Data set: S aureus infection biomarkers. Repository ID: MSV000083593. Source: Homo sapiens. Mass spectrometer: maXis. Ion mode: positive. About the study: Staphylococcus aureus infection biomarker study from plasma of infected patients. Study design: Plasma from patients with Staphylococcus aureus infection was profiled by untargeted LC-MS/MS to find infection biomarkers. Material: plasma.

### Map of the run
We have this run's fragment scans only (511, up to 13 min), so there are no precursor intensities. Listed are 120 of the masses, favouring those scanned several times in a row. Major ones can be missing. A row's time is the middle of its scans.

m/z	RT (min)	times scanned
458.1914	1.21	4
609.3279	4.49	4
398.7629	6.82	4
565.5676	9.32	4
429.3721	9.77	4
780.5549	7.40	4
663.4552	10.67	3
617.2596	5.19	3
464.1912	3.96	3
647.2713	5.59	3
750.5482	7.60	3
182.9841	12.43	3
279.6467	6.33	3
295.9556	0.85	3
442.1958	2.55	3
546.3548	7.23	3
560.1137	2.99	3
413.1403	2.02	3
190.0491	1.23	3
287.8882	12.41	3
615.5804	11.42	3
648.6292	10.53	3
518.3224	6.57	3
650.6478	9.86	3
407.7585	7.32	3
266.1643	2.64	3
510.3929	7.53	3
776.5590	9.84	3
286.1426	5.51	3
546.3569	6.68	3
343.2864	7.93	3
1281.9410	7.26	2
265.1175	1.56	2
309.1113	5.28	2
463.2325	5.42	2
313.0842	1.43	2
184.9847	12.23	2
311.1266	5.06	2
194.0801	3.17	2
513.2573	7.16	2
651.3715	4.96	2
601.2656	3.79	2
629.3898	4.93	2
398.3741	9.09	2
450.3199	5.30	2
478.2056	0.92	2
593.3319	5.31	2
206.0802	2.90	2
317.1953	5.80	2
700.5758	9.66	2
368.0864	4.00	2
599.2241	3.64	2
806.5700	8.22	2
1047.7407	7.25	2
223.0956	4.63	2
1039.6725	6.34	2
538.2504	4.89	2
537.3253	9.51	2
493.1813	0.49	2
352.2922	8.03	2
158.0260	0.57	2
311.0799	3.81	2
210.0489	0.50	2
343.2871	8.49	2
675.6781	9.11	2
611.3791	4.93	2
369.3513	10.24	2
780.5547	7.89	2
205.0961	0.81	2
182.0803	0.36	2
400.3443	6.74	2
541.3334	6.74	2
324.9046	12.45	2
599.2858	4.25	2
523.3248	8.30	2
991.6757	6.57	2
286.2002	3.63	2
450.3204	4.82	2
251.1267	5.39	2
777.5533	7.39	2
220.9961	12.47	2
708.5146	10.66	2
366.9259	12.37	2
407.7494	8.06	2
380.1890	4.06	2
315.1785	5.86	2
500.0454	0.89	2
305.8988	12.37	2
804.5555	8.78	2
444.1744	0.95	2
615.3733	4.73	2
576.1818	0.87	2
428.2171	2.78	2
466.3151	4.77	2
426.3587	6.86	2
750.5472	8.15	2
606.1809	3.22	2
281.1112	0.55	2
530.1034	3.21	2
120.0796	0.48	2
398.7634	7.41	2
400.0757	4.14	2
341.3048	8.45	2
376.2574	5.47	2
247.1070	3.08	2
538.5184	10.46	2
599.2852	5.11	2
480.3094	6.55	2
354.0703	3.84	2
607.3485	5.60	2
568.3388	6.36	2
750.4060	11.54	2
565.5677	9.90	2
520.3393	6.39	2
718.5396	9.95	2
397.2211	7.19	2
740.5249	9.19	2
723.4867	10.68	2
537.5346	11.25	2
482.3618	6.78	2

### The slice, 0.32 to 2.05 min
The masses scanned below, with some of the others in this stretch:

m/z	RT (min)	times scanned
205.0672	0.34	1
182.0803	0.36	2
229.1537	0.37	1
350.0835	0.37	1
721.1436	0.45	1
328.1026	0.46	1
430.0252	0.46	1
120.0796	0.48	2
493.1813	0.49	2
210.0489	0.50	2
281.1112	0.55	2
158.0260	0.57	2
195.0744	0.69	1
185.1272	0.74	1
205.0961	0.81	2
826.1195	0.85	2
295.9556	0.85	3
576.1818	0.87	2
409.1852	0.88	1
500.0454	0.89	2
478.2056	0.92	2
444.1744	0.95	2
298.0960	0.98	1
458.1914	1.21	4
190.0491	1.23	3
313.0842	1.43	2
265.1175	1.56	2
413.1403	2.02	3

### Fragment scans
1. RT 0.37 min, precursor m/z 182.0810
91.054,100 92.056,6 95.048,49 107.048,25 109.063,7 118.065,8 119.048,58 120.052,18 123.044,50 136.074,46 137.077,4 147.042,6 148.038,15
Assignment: Peaks explained: 119.048 C8H7O+, 91.054 C7H7+. Neutral formula C9H11NO3 ([M+H]+); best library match Tyrosine, SMILES NC(Cc1ccc(O)cc1)C(=O)O.

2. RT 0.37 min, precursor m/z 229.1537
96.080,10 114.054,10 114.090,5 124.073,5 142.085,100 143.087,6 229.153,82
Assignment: Assigned ions: 142.085 C7H12NO2+, 114.054 C5H8NO2+. Tentatively Tmap, CC(C(=O)N1CCCC1C(=O)[O-])[N+](C)(C)C (C11H21N2O3, [M]+). Confidence 0.69.
Chance of each structure:
0.69 Tmap, CC(C(=O)N1CCCC1C(=O)[O-])[N+](C)(C)C as [M]+
0.03 C[N+](C)(C)CCC(=O)N1CCCC1C(=O)O as [M]+ (in silico)
0.28 not listed

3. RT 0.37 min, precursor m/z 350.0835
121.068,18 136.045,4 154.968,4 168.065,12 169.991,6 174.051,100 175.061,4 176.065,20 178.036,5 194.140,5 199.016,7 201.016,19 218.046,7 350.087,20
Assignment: Losses from the precursor: C6H8O6 to 174.051. Fragment formulas: 174.051 C8H9NNaO2+, 169.991 C2H4NO8+, 168.065 C8H10NO3+. [M+Na]+ of C14H17NO8; a weak lead is Acetaminophen glucuronide, CC(=O)Nc1ccc(OC2OC(C(=O)O)C(O)C(O)C2O)cc1 or something close to it. Confidence 0.58.
Chance of each structure for C14H17NO8 [M+Na]+:
0.34 Acetaminophen glucuronide, CC(=O)Nc1ccc(OC2OC(C(=O)O)C(O)C(O)C2O)cc1
0.66 not listed

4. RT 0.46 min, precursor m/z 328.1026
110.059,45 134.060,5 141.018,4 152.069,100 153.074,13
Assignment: Comes out with scan 3, and together they fit one molecule, C14H17NO8, as [M+Na]+ there and [M+H]+ here. From this scan alone: Losses from the precursor: C6H8O6 to 152.069. Fragment formulas: 152.069 C8H10NO2+, 141.018 C6H5O4+, 134.060 C8H8NO+, 110.059 C6H8NO+. [M+H]+ of C14H17NO8; a weak lead is CC(=O)Nc1ccccc1OC1OC(C(=O)O)C(O)C(O)C1O or something close to it. Confidence 0.55. Class: Organooxygen compounds.

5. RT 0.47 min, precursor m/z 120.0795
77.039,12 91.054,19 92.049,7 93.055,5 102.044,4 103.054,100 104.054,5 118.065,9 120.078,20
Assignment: Assigned product ions: 103.054 C8H7+, 91.054 C7H7+, 77.039 C6H5+. Ion formula C8H10N+; adduct and structure open. Confidence 1.00.

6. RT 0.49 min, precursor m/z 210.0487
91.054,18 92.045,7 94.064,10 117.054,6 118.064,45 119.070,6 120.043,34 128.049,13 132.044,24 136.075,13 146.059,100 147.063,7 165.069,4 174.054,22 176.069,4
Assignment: Ion formula C6H9N3NaO4+; adduct and structure open. This ion alone may not settle the call. Much of the strong signal is not assigned to this ion.

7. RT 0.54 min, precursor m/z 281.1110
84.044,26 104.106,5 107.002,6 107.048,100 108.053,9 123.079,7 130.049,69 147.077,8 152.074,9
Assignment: Assigned product ions: 130.049 C5H8NO3+, 107.048 C7H7O+, 84.044 C4H6NO+. C13H17N2O5+; most likely C13H16N2O5 as [M+H]+. No structure assigned. Confidence 0.97. Class: Carboxylic acids and derivatives.
Chance of each structure for C13H16N2O5 [M+H]+:
0.21 NC(=O)CCC(NC(=O)Cc1ccc(O)cc1)C(=O)O (in silico)
0.08 3-hydroxyphenylacetoylglutamine, NC(=O)CCC(NC(=O)Cc1cccc(O)c1)C(=O)O
0.71 not listed

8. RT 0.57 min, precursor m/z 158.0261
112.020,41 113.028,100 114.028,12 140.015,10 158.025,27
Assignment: Losses from the precursor: H2O to 140.015, CH2O2 to 112.020. Fragment formulas: 140.015 C6H6NOS+, 112.020 C5H6NS+. Likely Cc1ncsc1CC(=O)O (C6H7NO2S, [M+H]+). Confidence 0.74.
Chance of each structure for C6H7NO2S [M+H]+:
0.74 Cc1ncsc1CC(=O)O
0.26 not listed

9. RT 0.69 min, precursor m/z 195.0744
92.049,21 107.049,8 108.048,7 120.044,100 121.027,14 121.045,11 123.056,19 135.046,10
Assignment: Peaks explained: 120.044 C7H6NO+, 92.049 C6H6N+. Likely 4-Aminohippuric acid, Nc1ccc(C(=O)NCC(=O)O)cc1 (C9H10N2O3, [M+H]+). Confidence 0.80.
Chance of each structure for C9H10N2O3 [M+H]+:
0.80 4-Aminohippuric acid, Nc1ccc(C(=O)NCC(=O)O)cc1
0.20 not listed

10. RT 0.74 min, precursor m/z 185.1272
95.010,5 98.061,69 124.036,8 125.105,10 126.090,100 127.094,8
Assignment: Losses from the precursor: C2H4O2 to 125.105. Likely N-[3-(2-oxopyrrolidin-1-yl)propyl]acetamide, CC(=O)NCCCN1CCCC1=O (C9H16N2O2, [M+H]+). Confidence 0.71. Class: Pyrrolidines. This scan alone may not settle the call.
Chance of each structure for C9H16N2O2 [M+H]+:
0.71 N-[3-(2-oxopyrrolidin-1-yl)propyl]acetamide, CC(=O)NCCCN1CCCC1=O
0.29 not listed

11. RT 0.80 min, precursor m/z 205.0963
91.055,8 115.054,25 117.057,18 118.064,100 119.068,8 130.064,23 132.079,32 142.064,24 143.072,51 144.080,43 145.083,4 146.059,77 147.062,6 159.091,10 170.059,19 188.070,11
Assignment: Fragment formulas: 146.059 C9H8NO+, 144.080 C10H10N+, 142.064 C10H8N+, 132.079 C9H10N+, 118.064 C8H8N+, 115.054 C9H7+. Putatively Tryptophan (C11H12N2O2, [M+H]+): NC(Cc1c[nH]c2ccccc12)C(=O)O. (Organoheterocyclic compounds / Indoles and derivatives)

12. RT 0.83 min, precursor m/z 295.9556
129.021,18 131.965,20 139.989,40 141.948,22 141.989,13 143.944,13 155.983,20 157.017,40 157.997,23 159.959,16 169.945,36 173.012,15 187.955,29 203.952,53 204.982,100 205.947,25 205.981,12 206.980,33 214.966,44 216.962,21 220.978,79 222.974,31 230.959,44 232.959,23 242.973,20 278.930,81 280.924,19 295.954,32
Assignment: Assigned ions: 278.930 C7H4ClN2O4S2+, 230.959 C7H4ClN2O3S+, 220.978 C6H6ClN2O3S+, 214.966 C7H4ClN2O2S+, 204.982 C6H6ClN2O2S+, 139.989 C6H3ClNO+. Formula C7H6ClN3O4S2, ion [M+H]+. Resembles Chlorothiazide (N1C=Nc2cc(Cl)c(S(N)(=O)=O)cc2S1(=O)=O) but not peak for peak; possibly an isomer. Belongs to Organoheterocyclic compounds / Thiadiazines.

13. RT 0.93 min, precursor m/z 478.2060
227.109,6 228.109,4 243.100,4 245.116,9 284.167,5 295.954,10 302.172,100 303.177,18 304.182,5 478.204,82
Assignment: Losses from the precursor: C6H8O6 to 302.172. Assigned product ions: 302.172 C18H24NO3+, 245.116 C15H17O3+, 243.100 C15H15O3+. [M+H]+ of C24H31NO9; a weak lead is COc1ccc2c3c1OC1C(OC4OC(C(=O)O)C(O)C(O)C4O)CCC4C(C2)N(C)CCC341 or something close to it. Confidence 0.64.

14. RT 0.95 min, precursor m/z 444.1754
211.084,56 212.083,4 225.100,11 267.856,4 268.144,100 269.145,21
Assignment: Assigned ions: 225.100 C14H13N2O+, 211.084 C13H11N2O+. C22H26N3O7+; most likely C22H25N3O7 as [M+H]+. No structure assigned. Confidence 0.94. Class: Organooxygen compounds.
Chance of each structure for C22H25N3O7 [M+H]+:
0.19 O=C(O)C1OC(Oc2cnc3c(c2)Cc2ccccc2C2CNCCN32)C(O)C(O)C1O (in silico)
0.81 not listed

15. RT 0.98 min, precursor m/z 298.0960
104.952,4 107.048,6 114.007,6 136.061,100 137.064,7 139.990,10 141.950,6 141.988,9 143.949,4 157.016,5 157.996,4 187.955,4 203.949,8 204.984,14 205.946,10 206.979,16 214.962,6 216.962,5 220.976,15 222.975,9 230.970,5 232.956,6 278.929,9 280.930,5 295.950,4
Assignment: [M+H]+ of C11H15N5O3S; a weak lead is 5'-methylthioadenosine, CSCC1OC(n2cnc3c(N)ncnc32)C(O)C1O or something close to it. This scan alone may not settle the call. Confidence 0.68.
Chance of each structure for C11H15N5O3S [M+H]+:
0.31 5'-methylthioadenosine, CSCC1OC(n2cnc3c(N)ncnc32)C(O)C1O
0.69 not listed

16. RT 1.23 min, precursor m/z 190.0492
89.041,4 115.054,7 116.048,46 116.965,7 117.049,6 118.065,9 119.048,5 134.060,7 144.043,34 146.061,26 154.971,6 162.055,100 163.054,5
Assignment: Losses from the precursor: CO to 162.055, CH2O2 to 144.043, C2H2O3 to 116.048. Likely Kynurenic acid, O=C(O)c1cc(=O)c2ccccc2[nH]1 (C10H7NO3, [M+H]+). Confidence 0.76. Class: Quinolines and derivatives.
Chance of each structure for C10H7NO3 [M+H]+:
0.76 Kynurenic acid, O=C(O)c1cc(=O)c2ccccc2[nH]1
0.05 8-hydroxy-2-quinolinecarboxylic acid, O=C(O)c1ccc2cccc(O)c2n1
0.19 not listed

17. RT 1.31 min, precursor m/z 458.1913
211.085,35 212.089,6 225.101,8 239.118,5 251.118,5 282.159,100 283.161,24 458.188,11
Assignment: Losses from the precursor: C6H8O6 to 282.159. Assigned product ions: 282.159 C17H20N3O+, 251.118 C16H15N2O+, 239.118 C15H15N2O+, 225.101 C14H13N2O+, 211.085 C13H11N2O+. C23H28N3O7+; most likely C23H27N3O7 as [M+H]+. No structure assigned. Confidence 0.73.
Chance of each structure for C23H27N3O7 [M+H]+:
0.46 CN1CCN2c3ncc(OC4OC(C(=O)O)C(O)C(O)C4O)cc3Cc3ccccc3C2C1
0.54 not listed

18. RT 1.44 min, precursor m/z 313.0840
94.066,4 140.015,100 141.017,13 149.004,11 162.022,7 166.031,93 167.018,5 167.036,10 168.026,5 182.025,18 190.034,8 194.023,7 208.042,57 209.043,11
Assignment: Fragments: 208.042 C10H10NO2S+, 182.025 C8H8NO2S+, 166.031 C8H8NOS+, 162.022 C5H8NO3S+, 149.004 C8H5OS+, 140.015 C6H6NOS+. Likely Acetaminophen mercapturate, CC(=O)Nc1ccc(O)c(SCC(NC(C)=O)C(=O)O)c1 (C13H16N2O5S, [M+H]+). Confidence 0.79. Class: Carboxylic acids and derivatives.
Chance of each structure for C13H16N2O5S [M+H]+:
0.79 Acetaminophen mercapturate, CC(=O)Nc1ccc(O)c(SCC(NC(C)=O)C(=O)O)c1
0.21 not listed

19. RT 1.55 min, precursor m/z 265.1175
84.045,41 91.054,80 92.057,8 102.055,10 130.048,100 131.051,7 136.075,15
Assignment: Peaks explained: 130.048 C5H8NO3+, 91.054 C7H7+. Neutral formula C13H16N2O4 ([M+H]+); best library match Phenylacetylglutamine, SMILES C(=O)(Cc1ccccc1)NC(CCC(N)=O)C(=O)O. Class: Organic acids and derivatives / Carboxylic acids and derivatives.

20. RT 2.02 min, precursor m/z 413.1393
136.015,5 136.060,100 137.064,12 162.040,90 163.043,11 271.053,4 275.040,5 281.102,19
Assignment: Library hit: N6-Threonylcarbamoyladenosine; C15H20N6O8; [M+H]+; C1(n2cnc3c(NC(=O)NC(C(=O)O)C(C)O)ncnc32)OC(CO)C(O)C1O. No standard was run, so an isomer is possible.

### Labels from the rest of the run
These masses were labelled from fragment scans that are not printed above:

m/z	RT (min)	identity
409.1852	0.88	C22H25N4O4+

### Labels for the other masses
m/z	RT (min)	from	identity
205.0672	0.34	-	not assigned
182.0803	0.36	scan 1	putatively Tyrosine, C9H11NO3 [M+H]+
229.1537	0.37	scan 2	tentatively Tmap, C11H21N2O3 [M]+
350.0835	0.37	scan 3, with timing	tentatively Acetaminophen glucuronide or an isomer, C14H17NO8 [M+Na]+, though it may just be [M+Na]+ of the molecule that gives 328.1026 (tentatively CC(=O)Nc1ccccc1OC1OC(C(=O)O)C(O)C(O)C1O or an isomer)
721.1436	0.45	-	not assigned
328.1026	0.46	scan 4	tentatively CC(=O)Nc1ccccc1OC1OC(C(=O)O)C(O)C(O)C1O or an isomer, C14H17NO8 [M+H]+
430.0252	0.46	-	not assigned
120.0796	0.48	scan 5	C8H10N+
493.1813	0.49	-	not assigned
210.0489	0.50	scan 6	probably C6H9N3NaO4+ (the spectrum may be mixed)
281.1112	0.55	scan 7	probably C13H16N2O5 [M+H]+
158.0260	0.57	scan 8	likely Cc1ncsc1CC(=O)O, C6H7NO2S [M+H]+
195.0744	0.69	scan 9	likely 4-Aminohippuric acid, C9H10N2O3 [M+H]+
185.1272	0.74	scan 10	likely N-[3-(2-oxopyrrolidin-1-yl)propyl]acetamide, C9H16N2O2 [M+H]+
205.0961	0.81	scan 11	putatively Tryptophan, C11H12N2O2 [M+H]+
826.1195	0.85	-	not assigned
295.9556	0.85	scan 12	tentatively Chlorothiazide or an isomer, C7H6ClN3O4S2 [M+H]+
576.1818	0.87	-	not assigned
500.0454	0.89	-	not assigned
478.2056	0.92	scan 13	tentatively COc1ccc2c3c1OC1C(OC4OC(C(=O)O)C(O)C(O)C4O)CCC4C(C2)N(C)CCC341 or an isomer, C24H31NO9 [M+H]+
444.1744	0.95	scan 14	probably C22H25N3O7 [M+H]+
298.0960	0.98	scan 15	tentatively 5'-methylthioadenosine or an isomer, C11H15N5O3S [M+H]+
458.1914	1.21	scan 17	probably C23H27N3O7 [M+H]+
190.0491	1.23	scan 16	likely Kynurenic acid, C10H7NO3 [M+H]+
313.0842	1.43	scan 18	likely Acetaminophen mercapturate, C13H16N2O5S [M+H]+
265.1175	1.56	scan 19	putatively Phenylacetylglutamine, C13H16N2O4 [M+H]+
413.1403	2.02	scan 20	putatively N6-Threonylcarbamoyladenosine, C15H20N6O8 [M+H]+